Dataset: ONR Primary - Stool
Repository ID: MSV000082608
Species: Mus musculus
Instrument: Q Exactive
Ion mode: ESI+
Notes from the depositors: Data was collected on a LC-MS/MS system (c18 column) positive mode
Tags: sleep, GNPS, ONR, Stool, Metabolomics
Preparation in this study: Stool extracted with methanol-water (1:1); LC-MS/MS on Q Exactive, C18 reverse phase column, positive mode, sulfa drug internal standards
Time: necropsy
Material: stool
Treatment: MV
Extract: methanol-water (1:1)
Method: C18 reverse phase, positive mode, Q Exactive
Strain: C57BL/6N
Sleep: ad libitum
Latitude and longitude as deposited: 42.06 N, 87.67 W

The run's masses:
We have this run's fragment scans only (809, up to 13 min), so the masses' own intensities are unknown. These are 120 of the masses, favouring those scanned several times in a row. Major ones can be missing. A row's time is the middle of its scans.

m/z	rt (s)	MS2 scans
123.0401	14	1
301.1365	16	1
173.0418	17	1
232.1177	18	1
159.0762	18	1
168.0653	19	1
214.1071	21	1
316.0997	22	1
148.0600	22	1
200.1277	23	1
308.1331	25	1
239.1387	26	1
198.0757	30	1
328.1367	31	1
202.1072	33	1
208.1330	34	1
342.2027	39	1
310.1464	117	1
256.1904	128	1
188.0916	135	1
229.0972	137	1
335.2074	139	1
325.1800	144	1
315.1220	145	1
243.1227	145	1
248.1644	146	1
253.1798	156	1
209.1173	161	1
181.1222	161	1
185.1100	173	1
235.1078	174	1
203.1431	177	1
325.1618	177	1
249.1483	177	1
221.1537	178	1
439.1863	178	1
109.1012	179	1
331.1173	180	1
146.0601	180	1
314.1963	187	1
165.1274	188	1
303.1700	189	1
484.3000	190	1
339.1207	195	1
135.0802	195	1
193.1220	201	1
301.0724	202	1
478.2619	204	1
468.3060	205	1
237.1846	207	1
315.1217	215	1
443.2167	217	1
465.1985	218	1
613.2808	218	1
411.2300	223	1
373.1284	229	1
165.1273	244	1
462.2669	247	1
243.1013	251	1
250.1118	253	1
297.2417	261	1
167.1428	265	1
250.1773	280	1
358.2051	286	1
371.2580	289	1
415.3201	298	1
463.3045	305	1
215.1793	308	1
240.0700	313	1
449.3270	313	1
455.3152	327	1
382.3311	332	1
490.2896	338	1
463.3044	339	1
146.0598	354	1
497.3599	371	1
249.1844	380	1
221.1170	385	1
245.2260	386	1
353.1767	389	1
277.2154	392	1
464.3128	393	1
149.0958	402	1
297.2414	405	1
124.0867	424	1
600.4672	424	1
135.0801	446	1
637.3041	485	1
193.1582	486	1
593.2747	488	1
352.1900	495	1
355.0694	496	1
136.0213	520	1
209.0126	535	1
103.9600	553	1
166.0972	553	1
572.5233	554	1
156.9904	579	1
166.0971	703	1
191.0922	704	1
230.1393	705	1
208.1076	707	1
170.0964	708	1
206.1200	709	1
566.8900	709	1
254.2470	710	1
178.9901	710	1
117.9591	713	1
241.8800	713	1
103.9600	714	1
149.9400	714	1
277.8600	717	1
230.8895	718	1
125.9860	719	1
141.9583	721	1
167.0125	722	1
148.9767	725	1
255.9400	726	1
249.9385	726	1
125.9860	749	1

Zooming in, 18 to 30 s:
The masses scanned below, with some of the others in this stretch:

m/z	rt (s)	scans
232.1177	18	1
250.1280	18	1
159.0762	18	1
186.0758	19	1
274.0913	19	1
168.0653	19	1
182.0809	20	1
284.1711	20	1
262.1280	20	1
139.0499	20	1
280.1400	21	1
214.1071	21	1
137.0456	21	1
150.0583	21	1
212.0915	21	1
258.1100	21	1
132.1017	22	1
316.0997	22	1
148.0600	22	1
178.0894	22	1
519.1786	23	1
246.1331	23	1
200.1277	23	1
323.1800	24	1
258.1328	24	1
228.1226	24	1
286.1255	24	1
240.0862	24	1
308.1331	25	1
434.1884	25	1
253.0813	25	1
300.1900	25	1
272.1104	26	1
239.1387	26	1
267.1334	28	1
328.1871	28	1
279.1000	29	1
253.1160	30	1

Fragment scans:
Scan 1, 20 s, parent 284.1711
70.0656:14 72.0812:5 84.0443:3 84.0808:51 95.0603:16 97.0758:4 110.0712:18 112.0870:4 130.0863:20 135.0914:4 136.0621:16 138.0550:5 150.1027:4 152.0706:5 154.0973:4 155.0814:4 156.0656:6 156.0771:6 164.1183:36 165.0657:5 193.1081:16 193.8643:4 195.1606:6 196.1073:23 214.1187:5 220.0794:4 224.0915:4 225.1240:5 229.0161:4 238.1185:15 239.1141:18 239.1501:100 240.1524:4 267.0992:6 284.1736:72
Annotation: Ranked ion formulas (unconfirmed): C12H22N5O3+, score 0.74. If right, neutral C12H21N5O3, [M+H]+. If C12H22N5O3+: fragment formulas: 239.1501 C11H19N4O2+, 239.1141 C10H15N4O3+, 238.1185 C11H16N3O3+, 225.1240 C11H17N2O3+, 214.1187 C9H16N3O3+, 196.1073 C9H14N3O2+, 195.1606 C10H19N4+, 193.1081 C9H13N4O+, 165.0657 C8H9N2O2+, 164.1183 C9H14N3+, 156.0771 C6H10N3O2+, 156.0656 C7H10NO3+, 155.0814 C7H11N2O2+, 154.0973 C7H12N3O+, 152.0706 C8H10NO2+, 150.1027 C8H12N3+, 138.0550 C7H8NO2+, 136.0621 C5H6N5+, 135.0914 C8H11N2+, 130.0863 C6H12NO2+, 110.0712 C5H8N3+, 97.0758 C5H9N2+, 95.0603 C5H7N2+, 84.0808 C5H10N+, 72.0812 C4H10N+, 70.0656 C4H8N+. Precursor loses CH3NO to 239.1501, C2H7N to 239.1141, C3H9NO2 to 193.1081.

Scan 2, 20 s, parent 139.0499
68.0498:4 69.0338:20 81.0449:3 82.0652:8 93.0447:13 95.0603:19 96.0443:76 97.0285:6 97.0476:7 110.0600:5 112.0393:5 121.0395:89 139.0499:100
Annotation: [M+H]+ of C6H6N2O2; best candidate, uncertain: Urocanic acid, O=C(O)C=Cc1cnc[nH]1.
Ranked candidates for C6H6N2O2 [M+H]+:
  Urocanic acid, O=C(O)C=Cc1cnc[nH]1 (0.67)
  something else (0.33)
Peaks:
  m/z 68.0498 C4H6N+ loss of C2HNO2
  m/z 69.0338 C4H5O+ loss of C2H2N2O
  m/z 93.0447 C5H5N2+ loss of CH2O2
  m/z 95.0603 C5H7N2+ loss of CO2
  m/z 96.0443 C5H6NO+ loss of HNCO
  m/z 97.0285 C5H5O2+ loss of CH2N2
  m/z 112.0393 C5H6NO2+ loss of HCN
  m/z 121.0395 C6H5N2O+ loss of H2O
  m/z 139.0499 C6H7N2O2+ (precursor)

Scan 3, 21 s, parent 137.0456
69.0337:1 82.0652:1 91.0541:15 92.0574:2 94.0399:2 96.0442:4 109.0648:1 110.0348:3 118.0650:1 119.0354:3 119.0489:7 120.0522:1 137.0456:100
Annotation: Ion formula C5H5N4O+; adduct and structure open.

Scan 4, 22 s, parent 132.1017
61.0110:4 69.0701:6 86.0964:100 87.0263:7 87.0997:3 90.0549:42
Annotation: Tentatively Leucine, CC(C)CC(N)C(=O)O or a related isomer (C6H13NO2, [M+H]+). Likely class: Carboxylic acids and derivatives.
Peaks:
  m/z 69.0701 C5H9+ loss of CH5NO2
  m/z 86.0964 C5H12N+ loss of CH2O2
  m/z 90.0549 C3H8NO2+ loss of C3H6

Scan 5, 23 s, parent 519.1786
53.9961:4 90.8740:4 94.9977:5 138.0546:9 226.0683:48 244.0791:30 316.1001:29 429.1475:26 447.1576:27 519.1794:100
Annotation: [M+Na]+ of C19H32N2O13, probably (NAG)(NAM)-None, CC(=O)NC1C(OC2C(CO)OC(O)C(NC(C)=O)C2OC(C)C(=O)O)OC(CO)C(O)C1O. Likely class: Organooxygen compounds.
Ranked candidates for C19H32N2O13 [M+Na]+:
  (NAG)(NAM)-None, CC(=O)NC1C(OC2C(CO)OC(O)C(NC(C)=O)C2OC(C)C(=O)O)OC(CO)C(O)C1O (0.73)
  CC(=O)NC(C=O)C(OC(C)C(=O)O)C(OC1OC(CO)C(O)C(O)C1NC(C)=O)C(O)CO (0.10)
  beta-MurNAc-(1->4)-GlcpNAc, CC(=O)NC1C(O)OC(CO)C(OC2OC(CO)C(O)C(OC(C)C(=O)O)C2NC(C)=O)C1O (0.03)
  something else (0.14)
Peaks:
  m/z 138.0546 C7H8NO2+
  m/z 226.0683 C8H13NNaO5+
  m/z 244.0791 C8H15NNaO6+
  m/z 316.1001 C11H19NNaO8+
  m/z 429.1475 C16H26N2NaO10+ loss of C3H6O3
  m/z 447.1576 C16H28N2NaO11+ loss of C3H4O2
  m/z 519.1794 C19H32N2NaO13+ (precursor)

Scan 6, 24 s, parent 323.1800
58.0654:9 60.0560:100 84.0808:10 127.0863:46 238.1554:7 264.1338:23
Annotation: Tentative composition C14H23N6O3+.
Peaks:
  m/z 58.0654 C3H8N+
  m/z 84.0808 C5H10N+
  m/z 127.0863 C6H11N2O+
  m/z 238.1554 C12H20N3O2+ loss of C2H3N3O
  m/z 264.1338 C13H18N3O3+ loss of CH5N3

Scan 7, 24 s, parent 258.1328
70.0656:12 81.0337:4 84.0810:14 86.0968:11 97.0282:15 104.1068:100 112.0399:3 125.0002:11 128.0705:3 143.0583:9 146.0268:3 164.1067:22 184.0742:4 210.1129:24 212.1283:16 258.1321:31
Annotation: Tentative composition C12H20NO5+. A better scan would help confirm this.
Peaks:
  m/z 70.0656 C4H8N+
  m/z 81.0337 C5H5O+
  m/z 84.0810 C5H10N+
  m/z 86.0968 C5H12N+
  m/z 97.0282 C5H5O2+
  m/z 104.1068 C5H14NO+
  m/z 164.1067 C10H14NO+ loss of C2H6O4
  m/z 210.1129 C11H16NO3+ loss of CH4O2
  m/z 212.1283 C11H18NO3+ loss of CH2O2
  m/z 258.1321 C12H20NO5+ (precursor)

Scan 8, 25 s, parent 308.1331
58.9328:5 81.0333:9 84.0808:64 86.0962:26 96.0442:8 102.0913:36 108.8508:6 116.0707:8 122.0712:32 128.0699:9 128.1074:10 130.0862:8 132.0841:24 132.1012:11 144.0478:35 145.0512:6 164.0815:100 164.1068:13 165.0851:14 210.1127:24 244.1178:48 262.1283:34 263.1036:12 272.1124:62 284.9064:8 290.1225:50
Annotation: C12H22NO8+; most likely C12H21NO8 as [M+H]+. No structure assigned.
Peaks:
  m/z 81.0333 C5H5O+
  m/z 84.0808 C5H10N+
  m/z 86.0962 C5H12N+
  m/z 96.0442 C5H6NO+
  m/z 102.0913 C5H12NO+
  m/z 116.0707 C5H10NO2+
  m/z 128.0699 C6H10NO2+
  m/z 128.1074 C7H14NO+
  m/z 130.0862 C6H12NO2+
  m/z 132.1012 C6H14NO2+
  m/z 164.1068 C10H14NO+
  m/z 210.1127 C11H16NO3+
  m/z 244.1178 C11H18NO5+ loss of CH2O2 + H2O
  m/z 262.1283 C11H20NO6+ loss of CH2O2
  m/z 272.1124 C12H18NO6+ loss of 2 H2O
  m/z 290.1225 C12H20NO7+ loss of H2O

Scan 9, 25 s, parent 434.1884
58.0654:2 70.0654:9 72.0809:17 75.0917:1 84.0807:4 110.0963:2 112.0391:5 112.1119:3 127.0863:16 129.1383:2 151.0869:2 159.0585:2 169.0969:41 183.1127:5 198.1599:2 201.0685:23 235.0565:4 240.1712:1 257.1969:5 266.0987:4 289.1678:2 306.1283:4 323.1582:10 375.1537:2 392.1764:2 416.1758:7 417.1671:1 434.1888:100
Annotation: C17H32N5O4S2+; most likely C17H31N5O4S2 as [M+H]+. No structure assigned. Likely class: Carboxylic acids and derivatives.
Peaks:
  m/z 58.0654 C3H8N+
  m/z 70.0654 C4H8N+
  m/z 72.0809 C4H10N+
  m/z 84.0807 C5H10N+
  m/z 112.0391 C5H6NO2+
  m/z 112.1119 C7H14N+
  m/z 127.0863 C6H11N2O+
  m/z 129.1383 C7H17N2+
  m/z 151.0869 C8H11N2O+
  m/z 159.0585 C6H11N2OS+
  m/z 169.0969 C8H13N2O2+
  m/z 183.1127 C9H15N2O2+
  m/z 198.1599 C10H20N3O+
  m/z 201.0685 C8H13N2O2S+
  m/z 257.1969 C12H25N4O2+
  m/z 266.0987 C9H20N3O2S2+
  m/z 289.1678 C12H25N4O2S+
  m/z 392.1764 C15H30N5O3S2+ loss of C2H2O
  m/z 434.1888 C17H32N5O4S2+ (precursor)

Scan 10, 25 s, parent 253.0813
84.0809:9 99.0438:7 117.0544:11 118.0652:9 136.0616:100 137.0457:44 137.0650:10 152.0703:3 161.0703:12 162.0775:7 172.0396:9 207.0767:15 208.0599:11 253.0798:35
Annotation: Ion formula C11H13N2O5+; adduct and structure open. A better scan would help confirm this.

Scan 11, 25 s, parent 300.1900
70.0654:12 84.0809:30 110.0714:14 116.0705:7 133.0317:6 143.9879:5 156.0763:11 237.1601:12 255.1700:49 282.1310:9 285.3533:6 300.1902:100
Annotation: Tentative composition C14H26N3O4+. A better scan would help confirm this.
Peaks:
  m/z 70.0654 C4H8N+
  m/z 84.0809 C5H10N+
  m/z 110.0714 C5H8N3+
  m/z 116.0705 C5H10NO2+
  m/z 156.0763 C6H10N3O2+
  m/z 237.1601 C13H21N2O2+ loss of CH5NO2
  m/z 255.1700 C13H23N2O3+ loss of CH3NO
  m/z 300.1902 C14H26N3O4+ (precursor)

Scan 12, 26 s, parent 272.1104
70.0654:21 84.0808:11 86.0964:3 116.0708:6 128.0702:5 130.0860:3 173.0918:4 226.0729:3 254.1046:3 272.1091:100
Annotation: Tentative composition C10H19NNaO6+. Another ion of the same compound would help confirm this.
Peaks:
  m/z 70.0654 C4H8N+
  m/z 84.0808 C5H10N+
  m/z 86.0964 C5H12N+
  m/z 116.0708 C5H10NO2+
  m/z 128.0702 C6H10NO2+
  m/z 130.0860 C6H12NO2+
  m/z 272.1091 C10H19NNaO6+ (precursor)

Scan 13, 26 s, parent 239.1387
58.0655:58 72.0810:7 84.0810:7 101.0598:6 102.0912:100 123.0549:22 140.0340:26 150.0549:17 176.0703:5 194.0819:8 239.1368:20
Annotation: Ion formula C12H19N2O3+; adduct and structure open. A better scan would help confirm this.
Peaks:
  m/z 58.0655 C3H8N+
  m/z 72.0810 C4H10N+
  m/z 84.0810 C5H10N+
  m/z 101.0598 C5H9O2+
  m/z 102.0912 C5H12NO+
  m/z 123.0549 C6H7N2O+
  m/z 140.0340 C6H6NO3+ loss of C6H13N
  m/z 150.0549 C8H8NO2+ loss of C4H11NO
  m/z 176.0703 C10H10NO2+
  m/z 194.0819 C10H12NO3+ loss of C2H7N
  m/z 239.1368 C12H19N2O3+ (precursor)

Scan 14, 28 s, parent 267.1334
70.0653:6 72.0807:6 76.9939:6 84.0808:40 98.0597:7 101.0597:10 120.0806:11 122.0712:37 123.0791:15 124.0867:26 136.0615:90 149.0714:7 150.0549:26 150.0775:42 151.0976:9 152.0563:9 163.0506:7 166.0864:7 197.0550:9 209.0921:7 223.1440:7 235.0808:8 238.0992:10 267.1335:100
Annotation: Tentative composition C13H19N2O4+. A better scan would help confirm this.

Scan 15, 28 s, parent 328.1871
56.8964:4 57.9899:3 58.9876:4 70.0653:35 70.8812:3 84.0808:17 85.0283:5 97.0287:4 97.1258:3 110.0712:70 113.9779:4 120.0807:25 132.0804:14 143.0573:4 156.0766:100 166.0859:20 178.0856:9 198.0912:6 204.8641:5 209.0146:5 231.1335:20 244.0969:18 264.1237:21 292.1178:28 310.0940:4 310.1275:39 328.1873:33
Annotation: C15H26N3O5+; most likely C15H25N3O5 as [M+H]+. No structure assigned. Likely class: Carboxylic acids and derivatives. A better scan would help confirm this.
Ranked candidates for C15H25N3O5 [M+H]+:
  CC(C)C(NC(=O)C1CC(O)CN1C(=O)C1CCCN1)C(=O)O (in silico) (0.16)
  something else (0.84)
Peaks:
  m/z 70.0653 C4H8N+
  m/z 84.0808 C5H10N+
  m/z 85.0283 C4H5O2+
  m/z 97.0287 C5H5O2+
  m/z 110.0712 C5H8N3+
  m/z 120.0807 C8H10N+
  m/z 132.0804 C9H10N+
  m/z 156.0766 C6H10N3O2+
  m/z 166.0859 C9H12NO2+
  m/z 178.0856 C10H12NO2+
  m/z 198.0912 C13H12NO+
  m/z 231.1335 C10H19N2O4+ loss of C5H7NO
  m/z 264.1237 C14H18NO4+
  m/z 328.1873 C15H26N3O5+ (precursor)

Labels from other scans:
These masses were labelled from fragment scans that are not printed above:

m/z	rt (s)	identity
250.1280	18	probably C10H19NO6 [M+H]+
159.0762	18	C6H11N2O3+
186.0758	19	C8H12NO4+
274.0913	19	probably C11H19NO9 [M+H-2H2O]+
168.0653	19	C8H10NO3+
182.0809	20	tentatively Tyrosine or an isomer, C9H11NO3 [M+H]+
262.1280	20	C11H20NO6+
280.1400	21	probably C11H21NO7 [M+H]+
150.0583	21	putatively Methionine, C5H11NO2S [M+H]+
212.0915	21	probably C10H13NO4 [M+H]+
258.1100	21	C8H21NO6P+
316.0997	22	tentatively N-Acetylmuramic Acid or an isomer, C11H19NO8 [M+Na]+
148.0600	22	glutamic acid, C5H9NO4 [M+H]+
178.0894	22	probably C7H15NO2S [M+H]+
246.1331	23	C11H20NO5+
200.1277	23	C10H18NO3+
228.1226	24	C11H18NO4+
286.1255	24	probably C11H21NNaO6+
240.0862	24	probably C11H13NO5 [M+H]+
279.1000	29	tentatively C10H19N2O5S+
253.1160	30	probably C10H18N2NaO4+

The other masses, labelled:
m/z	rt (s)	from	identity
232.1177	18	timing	probably [M+H-H2O]+ of the molecule that gives 250.1280 (C10H19NO6)
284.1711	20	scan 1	unlabelled
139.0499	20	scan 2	tentatively Urocanic acid, C6H6N2O2 [M+H]+
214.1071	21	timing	probably [M+H-2H2O]+ of the molecule that gives 250.1280 (C10H19NO6)
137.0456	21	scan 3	probably C5H5N4O+
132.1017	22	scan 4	tentatively Leucine or an isomer, C6H13NO2 [M+H]+
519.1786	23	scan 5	likely (NAG)(NAM)-None, C19H32N2O13 [M+Na]+
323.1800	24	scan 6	tentatively C14H23N6O3+
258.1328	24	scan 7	tentatively C12H20NO5+
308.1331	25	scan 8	probably C12H21NO8 [M+H]+
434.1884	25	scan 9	probably C17H31N5O4S2 [M+H]+
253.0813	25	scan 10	probably C11H13N2O5+
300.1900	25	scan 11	tentatively C14H26N3O4+
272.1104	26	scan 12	tentatively C10H19NNaO6+
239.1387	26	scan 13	probably C12H19N2O3+
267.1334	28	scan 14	tentatively C13H19N2O4+
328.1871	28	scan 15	probably C15H25N3O5 [M+H]+

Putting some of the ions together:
- At 18 s, 3 masses probably come from one molecule, C10H19NO6: 250.1280 [M+H]+, 232.1177 [M+H-H2O]+ and 214.1071 [M+H-2H2O]+.